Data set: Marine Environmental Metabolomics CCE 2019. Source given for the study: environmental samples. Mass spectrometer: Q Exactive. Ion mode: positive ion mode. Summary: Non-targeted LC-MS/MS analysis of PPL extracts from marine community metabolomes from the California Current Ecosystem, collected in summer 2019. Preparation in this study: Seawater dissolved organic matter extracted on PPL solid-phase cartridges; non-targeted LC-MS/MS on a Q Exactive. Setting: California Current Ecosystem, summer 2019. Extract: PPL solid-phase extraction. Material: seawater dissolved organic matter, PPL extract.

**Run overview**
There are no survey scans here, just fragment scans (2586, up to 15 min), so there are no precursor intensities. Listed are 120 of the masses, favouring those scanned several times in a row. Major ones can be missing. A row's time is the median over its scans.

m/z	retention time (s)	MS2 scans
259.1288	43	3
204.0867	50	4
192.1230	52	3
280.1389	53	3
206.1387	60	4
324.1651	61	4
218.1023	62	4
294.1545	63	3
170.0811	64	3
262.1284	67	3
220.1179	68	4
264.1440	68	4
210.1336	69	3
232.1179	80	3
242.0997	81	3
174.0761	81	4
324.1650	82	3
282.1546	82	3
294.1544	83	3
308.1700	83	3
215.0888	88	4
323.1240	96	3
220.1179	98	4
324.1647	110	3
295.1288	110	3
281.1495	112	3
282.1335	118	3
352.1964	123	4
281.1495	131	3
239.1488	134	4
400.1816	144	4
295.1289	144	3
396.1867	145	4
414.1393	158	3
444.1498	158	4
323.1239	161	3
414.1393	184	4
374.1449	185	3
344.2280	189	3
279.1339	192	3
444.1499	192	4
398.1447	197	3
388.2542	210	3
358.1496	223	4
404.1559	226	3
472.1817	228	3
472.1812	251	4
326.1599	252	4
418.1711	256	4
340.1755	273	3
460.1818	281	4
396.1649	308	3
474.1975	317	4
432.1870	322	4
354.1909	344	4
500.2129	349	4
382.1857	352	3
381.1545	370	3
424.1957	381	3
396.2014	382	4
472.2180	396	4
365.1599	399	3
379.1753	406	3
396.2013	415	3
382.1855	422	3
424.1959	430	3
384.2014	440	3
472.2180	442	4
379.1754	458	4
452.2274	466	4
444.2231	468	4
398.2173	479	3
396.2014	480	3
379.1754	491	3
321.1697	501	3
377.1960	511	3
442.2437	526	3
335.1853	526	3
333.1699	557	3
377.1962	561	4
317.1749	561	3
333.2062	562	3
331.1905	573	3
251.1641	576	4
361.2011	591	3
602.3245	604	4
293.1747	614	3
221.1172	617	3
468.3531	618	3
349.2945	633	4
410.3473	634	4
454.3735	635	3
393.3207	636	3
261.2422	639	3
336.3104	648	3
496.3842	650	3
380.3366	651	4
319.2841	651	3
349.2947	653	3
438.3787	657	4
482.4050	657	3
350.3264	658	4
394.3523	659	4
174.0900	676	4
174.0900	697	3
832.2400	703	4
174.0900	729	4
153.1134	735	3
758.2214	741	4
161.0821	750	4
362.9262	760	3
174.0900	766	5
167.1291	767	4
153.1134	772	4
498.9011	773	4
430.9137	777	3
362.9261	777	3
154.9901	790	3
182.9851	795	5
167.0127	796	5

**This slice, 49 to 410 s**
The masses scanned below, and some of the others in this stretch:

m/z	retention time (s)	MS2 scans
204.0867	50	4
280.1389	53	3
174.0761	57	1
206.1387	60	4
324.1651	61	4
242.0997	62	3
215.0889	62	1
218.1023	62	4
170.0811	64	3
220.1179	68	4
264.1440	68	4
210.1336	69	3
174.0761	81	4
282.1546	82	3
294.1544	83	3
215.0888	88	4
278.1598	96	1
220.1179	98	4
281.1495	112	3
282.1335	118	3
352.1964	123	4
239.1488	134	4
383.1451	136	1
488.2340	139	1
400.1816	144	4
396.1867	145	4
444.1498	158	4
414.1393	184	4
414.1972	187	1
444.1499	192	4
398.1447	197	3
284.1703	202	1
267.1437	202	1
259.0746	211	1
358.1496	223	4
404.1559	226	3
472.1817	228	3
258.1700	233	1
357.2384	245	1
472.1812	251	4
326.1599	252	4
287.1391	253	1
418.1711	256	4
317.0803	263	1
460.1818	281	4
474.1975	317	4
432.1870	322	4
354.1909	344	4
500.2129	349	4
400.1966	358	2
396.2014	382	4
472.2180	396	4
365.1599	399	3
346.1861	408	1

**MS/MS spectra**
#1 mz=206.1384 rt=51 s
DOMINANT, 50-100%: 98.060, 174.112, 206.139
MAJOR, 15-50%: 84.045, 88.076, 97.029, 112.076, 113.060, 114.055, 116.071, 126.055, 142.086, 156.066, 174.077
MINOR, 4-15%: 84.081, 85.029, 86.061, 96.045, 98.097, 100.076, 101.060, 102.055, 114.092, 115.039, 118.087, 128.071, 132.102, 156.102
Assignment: Ion formula C9H20NO4+; adduct and structure open.
Peak formulas, by exact mass: 84.045 C4H6NO+; 84.081 C5H10N+; 85.029 C4H5O2+; 86.061 C4H8NO+; 88.076 C4H10NO+; 96.045 C5H6NO+; 97.029 C5H5O2+; 98.060 C5H8NO+; 98.097 C6H12N+; 100.076 C5H10NO+; 101.060 C5H9O2+; 102.055 C4H8NO2+; 112.076 C6H10NO+; 113.060 C6H9O2+; 114.092 C6H12NO+ (C3H8O3 lost); 116.071 C5H10NO2+ (C4H10O2 lost); 118.087 C5H12NO2+ (C4H8O2 lost); 126.055 C6H8NO2+; 128.071 C6H10NO2+; 132.102 C6H14NO2+ (C3H6O2 lost); 142.086 C7H12NO2+; 156.102 C8H14NO2+; 174.112 C8H16NO3+ (CH4O lost); 206.139 C9H20NO4+ (precursor)

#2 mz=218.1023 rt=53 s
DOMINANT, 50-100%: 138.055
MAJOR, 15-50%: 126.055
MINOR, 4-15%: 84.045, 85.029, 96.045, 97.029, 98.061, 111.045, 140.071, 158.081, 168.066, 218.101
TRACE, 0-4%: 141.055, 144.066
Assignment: [M+H-H2O]+ of C9H17NO6; a weak lead is COC1C(CO)OC(O)C(NC(C)=O)C1O or something close to it. Likely class: Organooxygen compounds.
Chance of each structure for C9H17NO6 [M+H-H2O]+: COC1C(CO)OC(O)C(NC(C)=O)C1O: 0.16; COC1C(O)C(CO)OC(O)C1NC(C)=O: 0.16; COCC1OC(O)C(NC(C)=O)C(O)C1O: 0.09; Methyl 2-acetamido-2-deoxy-glucopyranoside, COC1OC(CO)C(O)C(O)C1NC(C)=O: 0.07; none of these: 0.52
Peak formulas, by exact mass: 84.045 C4H6NO+; 85.029 C4H5O2+; 96.045 C5H6NO+; 97.029 C5H5O2+; 98.061 C5H8NO+; 111.045 C6H7O2+; 126.055 C6H8NO2+ (C3H8O3 lost); 138.055 C7H8NO2+; 140.071 C7H10NO2+ (C2H6O3 lost); 158.081 C7H12NO3+ (C2H4O2 lost); 168.066 C8H10NO3+; 218.101 C9H16NO5+ (precursor)

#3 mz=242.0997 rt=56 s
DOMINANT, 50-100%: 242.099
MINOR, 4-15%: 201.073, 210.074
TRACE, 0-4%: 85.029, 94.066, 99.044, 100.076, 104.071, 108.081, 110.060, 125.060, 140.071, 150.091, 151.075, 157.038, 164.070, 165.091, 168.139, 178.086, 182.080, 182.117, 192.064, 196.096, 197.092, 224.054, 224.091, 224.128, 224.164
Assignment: Ion formula probably C9H17NNaO5+.
Peak formulas, by exact mass: 85.029 C4H5O2+; 94.066 C6H8N+; 99.044 C5H7O2+; 100.076 C5H10NO+; 104.071 C4H10NO2+; 108.081 C7H10N+; 110.060 C6H8NO+; 125.060 C7H9O2+; 140.071 C7H10NO2+; 151.075 C9H11O2+; 164.070 C9H10NO2+; 182.080 C7H13NNaO3+ (C2H4O2 lost); 201.073 C7H14NaO5+ (C2H3N lost); 210.074 C8H13NNaO4+ (CH4O lost); 242.099 C9H17NNaO5+ (precursor)

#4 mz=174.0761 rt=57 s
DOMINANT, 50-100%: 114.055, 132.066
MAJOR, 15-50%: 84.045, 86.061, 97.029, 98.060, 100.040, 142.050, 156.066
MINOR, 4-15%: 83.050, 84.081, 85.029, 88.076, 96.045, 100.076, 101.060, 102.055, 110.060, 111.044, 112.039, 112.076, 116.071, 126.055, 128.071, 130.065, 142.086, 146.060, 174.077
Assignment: Ion formula C7H12NO4+; adduct and structure open. A better scan would help confirm this.
Peak formulas, by exact mass: 83.050 C5H7O+ (C2H5NO3 lost); 84.045 C4H6NO+ (C3H6O3 lost); 84.081 C5H10N+ (C2H2O4 lost); 85.029 C4H5O2+ (C3H7NO2 lost); 86.061 C4H8NO+ (C3H4O3 lost); 88.076 C4H10NO+ (C3H2O3 lost); 96.045 C5H6NO+ (C2H6O3 lost); 97.029 C5H5O2+ (C2H7NO2 lost); 98.060 C5H8NO+ (C2H4O3 lost); 100.040 C4H6NO2+ (C3H6O2 lost); 100.076 C5H10NO+ (C2H2O3 lost); 101.060 C5H9O2+ (C2H3NO2 lost); 102.055 C4H8NO2+ (C3H4O2 lost); 110.060 C6H8NO+ (CH2O2 + H2O lost); 111.044 C6H7O2+ (CH5NO2 lost); 112.039 C5H6NO2+ (C2H6O2 lost); 112.076 C6H10NO+ (CH2O3 lost); 114.055 C5H8NO2+ (C2H4O2 lost); 116.071 C5H10NO2+ (C2H2O2 lost); 126.055 C6H8NO2+ (CH4O2 lost); 128.071 C6H10NO2+ (CH2O2 lost); 132.066 C5H10NO3+ (C2H2O lost); 142.050 C6H8NO3+ (CH4O lost); 156.066 C7H10NO3+ (H2O lost); 174.077 C7H12NO4+ (precursor)

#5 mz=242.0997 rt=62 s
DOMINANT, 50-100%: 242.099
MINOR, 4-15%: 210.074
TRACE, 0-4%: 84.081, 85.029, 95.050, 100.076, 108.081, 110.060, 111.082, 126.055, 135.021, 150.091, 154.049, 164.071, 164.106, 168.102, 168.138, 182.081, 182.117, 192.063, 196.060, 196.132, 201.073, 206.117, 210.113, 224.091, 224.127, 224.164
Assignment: C9H17NNaO5+; most likely C9H17NO5 as [M+Na]+. No structure assigned.
Peak formulas, by exact mass: 84.081 C5H10N+; 85.029 C4H5O2+; 95.050 C6H7O+; 100.076 C5H10NO+; 108.081 C7H10N+; 110.060 C6H8NO+; 111.082 C7H11O+; 126.055 C6H8NO2+; 150.091 C9H12NO+; 164.071 C9H10NO2+; 168.102 C9H14NO2+; 182.081 C9H12NO3+; 201.073 C7H14NaO5+ (C2H3N lost); 210.074 C8H13NNaO4+ (CH4O lost); 242.099 C9H17NNaO5+ (precursor)

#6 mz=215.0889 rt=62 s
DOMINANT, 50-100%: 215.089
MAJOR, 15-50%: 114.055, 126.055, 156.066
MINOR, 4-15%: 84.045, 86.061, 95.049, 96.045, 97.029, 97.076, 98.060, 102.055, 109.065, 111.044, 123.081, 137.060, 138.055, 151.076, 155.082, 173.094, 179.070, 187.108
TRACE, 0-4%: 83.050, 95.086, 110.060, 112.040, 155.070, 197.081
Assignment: Ion formula probably C8H16NaO5+. A better scan would help confirm this.

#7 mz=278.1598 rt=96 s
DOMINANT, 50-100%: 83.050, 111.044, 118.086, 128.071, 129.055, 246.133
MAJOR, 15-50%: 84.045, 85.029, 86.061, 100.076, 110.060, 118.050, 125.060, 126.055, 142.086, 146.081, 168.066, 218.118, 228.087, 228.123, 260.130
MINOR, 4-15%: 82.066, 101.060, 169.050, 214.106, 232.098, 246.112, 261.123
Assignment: C12H24NO6+; most likely C12H23NO6 as [M+H]+. No structure assigned.
Peak formulas, by exact mass: 82.066 C5H8N+; 83.050 C5H7O+; 84.045 C4H6NO+; 85.029 C4H5O2+; 86.061 C4H8NO+; 100.076 C5H10NO+; 101.060 C5H9O2+; 110.060 C6H8NO+; 111.044 C6H7O2+; 118.050 C4H8NO3+; 118.086 C5H12NO2+; 125.060 C7H9O2+; 126.055 C6H8NO2+; 128.071 C6H10NO2+; 129.055 C6H9O3+; 142.086 C7H12NO2+; 146.081 C6H12NO3+; 228.123 C11H18NO4+; 246.133 C11H20NO5+ (CH4O lost)

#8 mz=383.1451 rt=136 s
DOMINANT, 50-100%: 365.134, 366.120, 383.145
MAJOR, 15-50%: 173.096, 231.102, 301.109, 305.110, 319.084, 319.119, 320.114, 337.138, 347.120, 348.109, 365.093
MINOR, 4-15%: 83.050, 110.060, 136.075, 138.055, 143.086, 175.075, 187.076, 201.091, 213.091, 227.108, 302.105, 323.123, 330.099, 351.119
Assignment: Ion formula probably C17H23N2O8+.
Peak formulas, by exact mass: 83.050 C5H7O+; 110.060 C6H8NO+; 136.075 C8H10NO+; 138.055 C7H8NO2+; 143.086 C11H11+; 173.096 C12H13O+; 175.075 C11H11O2+; 187.076 C12H11O2+; 201.091 C13H13O2+; 213.091 C14H13O2+; 227.108 C15H15O2+; 231.102 C14H15O3+; 320.114 C16H18NO6+ (CH5NO2 lost); 330.099 C17H16NO6+ (2 H2O + NH3 lost); 348.109 C17H18NO7+ (H2O + NH3 lost); 351.119 C16H19N2O7+ (CH4O lost); 365.134 C17H21N2O7+ (H2O lost); 366.120 C17H20NO8+ (NH3 lost); 383.145 C17H23N2O8+ (precursor)

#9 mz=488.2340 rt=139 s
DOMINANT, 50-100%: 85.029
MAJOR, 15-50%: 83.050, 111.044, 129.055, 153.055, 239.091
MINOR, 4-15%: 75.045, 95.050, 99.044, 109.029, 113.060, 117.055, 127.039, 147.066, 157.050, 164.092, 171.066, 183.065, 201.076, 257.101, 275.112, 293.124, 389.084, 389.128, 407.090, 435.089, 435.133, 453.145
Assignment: C19H38NO13+; most likely C19H34O13 as [M+NH4]+. No structure assigned. Likely class: Organooxygen compounds.
Peak formulas, by exact mass: 75.045 C3H7O2+; 83.050 C5H7O+; 85.029 C4H5O2+; 95.050 C6H7O+; 99.044 C5H7O2+; 109.029 C6H5O2+; 111.044 C6H7O2+; 113.060 C6H9O2+; 117.055 C5H9O3+; 127.039 C6H7O3+; 129.055 C6H9O3+; 147.066 C6H11O4+; 153.055 C8H9O3+; 157.050 C7H9O4+; 164.092 C6H14NO4+; 171.066 C8H11O4+; 183.065 C9H11O4+; 201.076 C9H13O5+; 293.124 C12H21O8+

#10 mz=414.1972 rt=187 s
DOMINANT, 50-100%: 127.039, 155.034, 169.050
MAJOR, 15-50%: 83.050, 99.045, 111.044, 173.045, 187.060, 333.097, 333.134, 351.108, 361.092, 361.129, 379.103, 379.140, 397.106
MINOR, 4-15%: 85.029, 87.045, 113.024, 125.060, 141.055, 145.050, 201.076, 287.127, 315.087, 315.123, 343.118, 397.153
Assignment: C16H32NO11+; most likely C16H28O11 as [M+NH4]+. No structure assigned. Likely class: Organooxygen compounds.
Peak formulas, by exact mass: 83.050 C5H7O+; 85.029 C4H5O2+; 87.045 C4H7O2+; 99.045 C5H7O2+; 111.044 C6H7O2+; 113.024 C5H5O3+; 125.060 C7H9O2+; 127.039 C6H7O3+; 141.055 C7H9O3+; 145.050 C6H9O4+; 155.034 C7H7O4+; 169.050 C8H9O4+; 173.045 C7H9O5+; 187.060 C8H11O5+; 201.076 C9H13O5+

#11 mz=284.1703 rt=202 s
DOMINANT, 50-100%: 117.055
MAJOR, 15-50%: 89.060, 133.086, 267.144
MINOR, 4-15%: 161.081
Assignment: Tentatively COC(=O)COCCOCCOCCOCCO (C11H22O7, [M+NH4]+). Likely class: Carboxylic acids and derivatives.
Chance of each structure for C11H22O7 [M+NH4]+: COC(=O)COCCOCCOCCOCCO: 0.69; none of these: 0.31
Peak formulas, by exact mass: 89.060 C4H9O2+; 117.055 C5H9O3+; 133.086 C6H13O3+; 267.144 C11H23O7+ (NH3 lost)

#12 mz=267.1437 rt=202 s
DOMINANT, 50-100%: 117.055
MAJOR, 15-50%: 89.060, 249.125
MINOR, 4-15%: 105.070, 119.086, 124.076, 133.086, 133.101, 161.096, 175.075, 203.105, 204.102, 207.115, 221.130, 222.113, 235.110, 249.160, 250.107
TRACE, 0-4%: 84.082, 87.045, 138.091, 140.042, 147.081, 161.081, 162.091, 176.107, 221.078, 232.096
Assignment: Comes out with scan 11, and together they fit one molecule, C11H22O7, as [M+NH4]+ there and [M+H]+ here. That would make the ion C11H23O7+.
Chance of each structure for C11H22O7 [M+H]+: COC(=O)COCCOCCOCCOCCO: 0.22; none of these: 0.78
Peak formulas, by exact mass: 89.060 C4H9O2+; 105.070 C8H9+; 117.055 C5H9O3+; 119.086 C9H11+; 133.086 C6H13O3+; 133.101 C10H13+

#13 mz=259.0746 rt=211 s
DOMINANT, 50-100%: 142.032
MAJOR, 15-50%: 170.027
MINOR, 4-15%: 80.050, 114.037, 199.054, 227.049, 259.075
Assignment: C10H15N2O4S+; most likely C10H14N2O4S as [M+H]+. No structure assigned. Likely class: Carboxylic acids and derivatives.
Peak formulas, by exact mass: 80.050 C5H6N+; 114.037 C5H8NS+; 142.032 C6H8NOS+; 170.027 C7H8NO2S+ (C3H7NO2 lost); 199.054 C8H11N2O2S+ (C2H4O2 lost); 227.049 C9H11N2O3S+ (CH4O lost); 259.075 C10H15N2O4S+ (precursor)

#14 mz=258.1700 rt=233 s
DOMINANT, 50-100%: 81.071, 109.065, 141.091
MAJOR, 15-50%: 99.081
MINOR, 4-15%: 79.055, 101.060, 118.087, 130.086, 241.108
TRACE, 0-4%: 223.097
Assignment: Ion formula C13H24NO4+; adduct and structure open.
Peak formulas, by exact mass: 79.055 C6H7+; 81.071 C6H9+; 99.081 C6H11O+; 101.060 C5H9O2+; 109.065 C7H9O+; 118.087 C5H12NO2+; 130.086 C6H12NO2+; 141.091 C8H13O2+

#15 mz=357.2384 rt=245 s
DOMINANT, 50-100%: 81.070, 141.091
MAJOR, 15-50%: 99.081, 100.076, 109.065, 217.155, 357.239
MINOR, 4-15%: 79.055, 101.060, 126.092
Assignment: Ion formula C18H33N2O5+; adduct and structure open.
Peak formulas, by exact mass: 79.055 C6H7+; 81.070 C6H9+; 99.081 C6H11O+; 100.076 C5H10NO+; 101.060 C5H9O2+; 109.065 C7H9O+; 126.092 C7H12NO+; 141.091 C8H13O2+; 217.155 C10H21N2O3+; 357.239 C18H33N2O5+ (precursor)

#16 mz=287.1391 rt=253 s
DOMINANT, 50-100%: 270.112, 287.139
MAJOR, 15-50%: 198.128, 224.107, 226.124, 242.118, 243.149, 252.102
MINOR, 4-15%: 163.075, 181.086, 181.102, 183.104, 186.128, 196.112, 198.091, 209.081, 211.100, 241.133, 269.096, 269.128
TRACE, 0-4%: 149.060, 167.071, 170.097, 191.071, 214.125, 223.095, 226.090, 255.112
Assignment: C16H19N2O3+; most likely C16H18N2O3 as [M+H]+. No structure assigned.
Peak formulas, by exact mass: 163.075 C10H11O2+; 181.086 C10H13O3+; 181.102 C14H13+; 183.104 C13H13N+•; 186.128 C13H16N+; 196.112 C14H14N+ (C2H5NO3 lost); 198.091 C13H12NO+ (C3H7NO2 lost); 198.128 C14H16N+ (C2H3NO3 lost); 224.107 C15H14NO+ (CH5NO2 lost); 226.124 C15H16NO+ (CH3NO2 lost); 242.118 C15H16NO2+ (CH3NO lost); 243.149 C15H19N2O+ (CO2 lost); 252.102 C16H14NO2+ (H2O + NH3 lost); 269.128 C16H17N2O2+ (H2O lost); 270.112 C16H16NO3+ (NH3 lost); 287.139 C16H19N2O3+ (precursor)

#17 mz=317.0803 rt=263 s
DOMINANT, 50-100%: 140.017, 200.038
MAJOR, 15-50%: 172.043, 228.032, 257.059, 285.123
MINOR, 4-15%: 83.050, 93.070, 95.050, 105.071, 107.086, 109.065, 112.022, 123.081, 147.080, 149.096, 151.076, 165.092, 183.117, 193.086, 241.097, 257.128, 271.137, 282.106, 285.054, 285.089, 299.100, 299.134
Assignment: C12H17N2O6S+; most likely C12H16N2O6S as [M+H]+. No structure assigned. Likely class: Carboxylic acids and derivatives.
Peak formulas, by exact mass: 83.050 C5H7O+; 93.070 C7H9+; 95.050 C6H7O+; 105.071 C8H9+; 107.086 C8H11+; 109.065 C7H9O+; 112.022 C5H6NS+; 123.081 C8H11O+; 140.017 C6H6NOS+; 147.080 C10H11O+; 149.096 C10H13O+; 151.076 C9H11O2+; 165.092 C10H13O2+; 172.043 C7H10NO2S+; 193.086 C11H13O3+; 200.038 C8H10NO3S+; 257.059 C10H13N2O4S+ (C2H4O2 lost); 285.054 C11H13N2O5S+ (CH4O lost)

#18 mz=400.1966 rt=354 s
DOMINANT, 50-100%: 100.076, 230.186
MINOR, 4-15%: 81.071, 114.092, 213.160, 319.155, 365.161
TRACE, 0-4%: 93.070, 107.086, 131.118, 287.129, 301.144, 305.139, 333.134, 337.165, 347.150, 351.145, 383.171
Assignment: Ion formula probably C19H30NO8+. A better scan would help confirm this.
Peak formulas, by exact mass: 81.071 C6H9+; 319.155 C18H23O5+; 365.161 C19H25O7+ (H2O + NH3 lost)

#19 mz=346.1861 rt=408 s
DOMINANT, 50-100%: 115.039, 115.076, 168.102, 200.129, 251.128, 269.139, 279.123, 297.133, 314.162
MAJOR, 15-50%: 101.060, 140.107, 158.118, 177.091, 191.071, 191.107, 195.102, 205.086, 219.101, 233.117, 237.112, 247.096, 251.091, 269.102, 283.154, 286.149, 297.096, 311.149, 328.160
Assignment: Ion formula C16H28NO7+; adduct and structure open.
Peak formulas, by exact mass: 101.060 C5H9O2+; 115.039 C5H7O3+; 115.076 C6H11O2+; 158.118 C8H16NO2+; 168.102 C9H14NO2+; 177.091 C11H13O2+; 195.102 C11H15O3+; 200.129 C10H18NO3+; 219.101 C13H15O3+; 233.117 C14H17O3+; 237.112 C13H17O4+; 251.128 C14H19O4+; 269.102 C13H17O6+; 269.139 C14H21O5+ (C2H7NO2 lost); 279.123 C15H19O5+; 283.154 C15H23O5+ (CH5NO2 lost); 297.133 C15H21O6+; 311.149 C16H23O6+ (H2O + NH3 lost)

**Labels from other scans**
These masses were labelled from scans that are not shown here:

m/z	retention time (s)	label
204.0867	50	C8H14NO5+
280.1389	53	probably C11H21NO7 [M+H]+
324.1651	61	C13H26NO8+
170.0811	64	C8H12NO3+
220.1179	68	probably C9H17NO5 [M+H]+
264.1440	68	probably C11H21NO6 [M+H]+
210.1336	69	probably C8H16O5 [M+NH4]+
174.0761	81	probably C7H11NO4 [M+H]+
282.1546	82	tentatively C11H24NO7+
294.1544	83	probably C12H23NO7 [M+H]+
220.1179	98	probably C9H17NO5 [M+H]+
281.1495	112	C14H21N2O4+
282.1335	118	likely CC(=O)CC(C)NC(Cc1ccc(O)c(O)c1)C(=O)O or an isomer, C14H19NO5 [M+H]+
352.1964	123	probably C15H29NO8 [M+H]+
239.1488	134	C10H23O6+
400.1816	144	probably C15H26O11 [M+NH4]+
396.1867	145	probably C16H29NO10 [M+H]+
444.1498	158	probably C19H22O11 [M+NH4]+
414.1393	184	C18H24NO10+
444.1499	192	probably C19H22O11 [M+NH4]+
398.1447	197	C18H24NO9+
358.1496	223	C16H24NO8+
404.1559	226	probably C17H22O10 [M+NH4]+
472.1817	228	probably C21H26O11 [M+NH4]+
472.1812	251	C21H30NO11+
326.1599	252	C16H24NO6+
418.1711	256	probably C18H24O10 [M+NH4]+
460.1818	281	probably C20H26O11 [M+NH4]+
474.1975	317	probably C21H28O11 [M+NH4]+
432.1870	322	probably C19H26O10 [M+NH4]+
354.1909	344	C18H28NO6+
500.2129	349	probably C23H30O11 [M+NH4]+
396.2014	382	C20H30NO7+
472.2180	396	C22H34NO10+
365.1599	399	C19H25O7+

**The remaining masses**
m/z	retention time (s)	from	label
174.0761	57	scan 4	probably C7H12NO4+
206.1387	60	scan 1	C9H20NO4+
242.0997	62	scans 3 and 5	probably C9H17NO5 [M+Na]+
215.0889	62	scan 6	tentatively C8H16NaO5+
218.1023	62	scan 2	tentatively COC1C(CO)OC(O)C(NC(C)=O)C1O or an isomer, C9H17NO6 [M+H-H2O]+
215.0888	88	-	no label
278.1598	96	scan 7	probably C12H23NO6 [M+H]+
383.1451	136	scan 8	tentatively C17H23N2O8+
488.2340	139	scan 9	probably C19H34O13 [M+NH4]+
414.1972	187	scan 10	probably C16H28O11 [M+NH4]+
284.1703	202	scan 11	tentatively COC(=O)COCCOCCOCCOCCO, C11H22O7 [M+NH4]+, usually a lab contaminant
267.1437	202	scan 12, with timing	probably [M+H]+ of the molecule that gives 284.1703 (tentatively COC(=O)COCCOCCOCCOCCO), usually a lab contaminant
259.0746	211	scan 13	probably C10H14N2O4S [M+H]+
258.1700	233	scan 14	C13H24NO4+
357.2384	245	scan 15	C18H33N2O5+
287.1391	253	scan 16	probably C16H18N2O3 [M+H]+
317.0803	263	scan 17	probably C12H16N2O6S [M+H]+
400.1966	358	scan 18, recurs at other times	tentatively C19H30NO8+ (perhaps background, or a peak's tail)
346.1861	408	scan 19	C16H28NO7+

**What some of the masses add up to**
- At 202 s, 2 masses probably come from one molecule, tentatively COC(=O)COCCOCCOCCOCCO (C11H22O7), usually a lab contaminant: 284.1703 [M+NH4]+ and 267.1437 [M+H]+.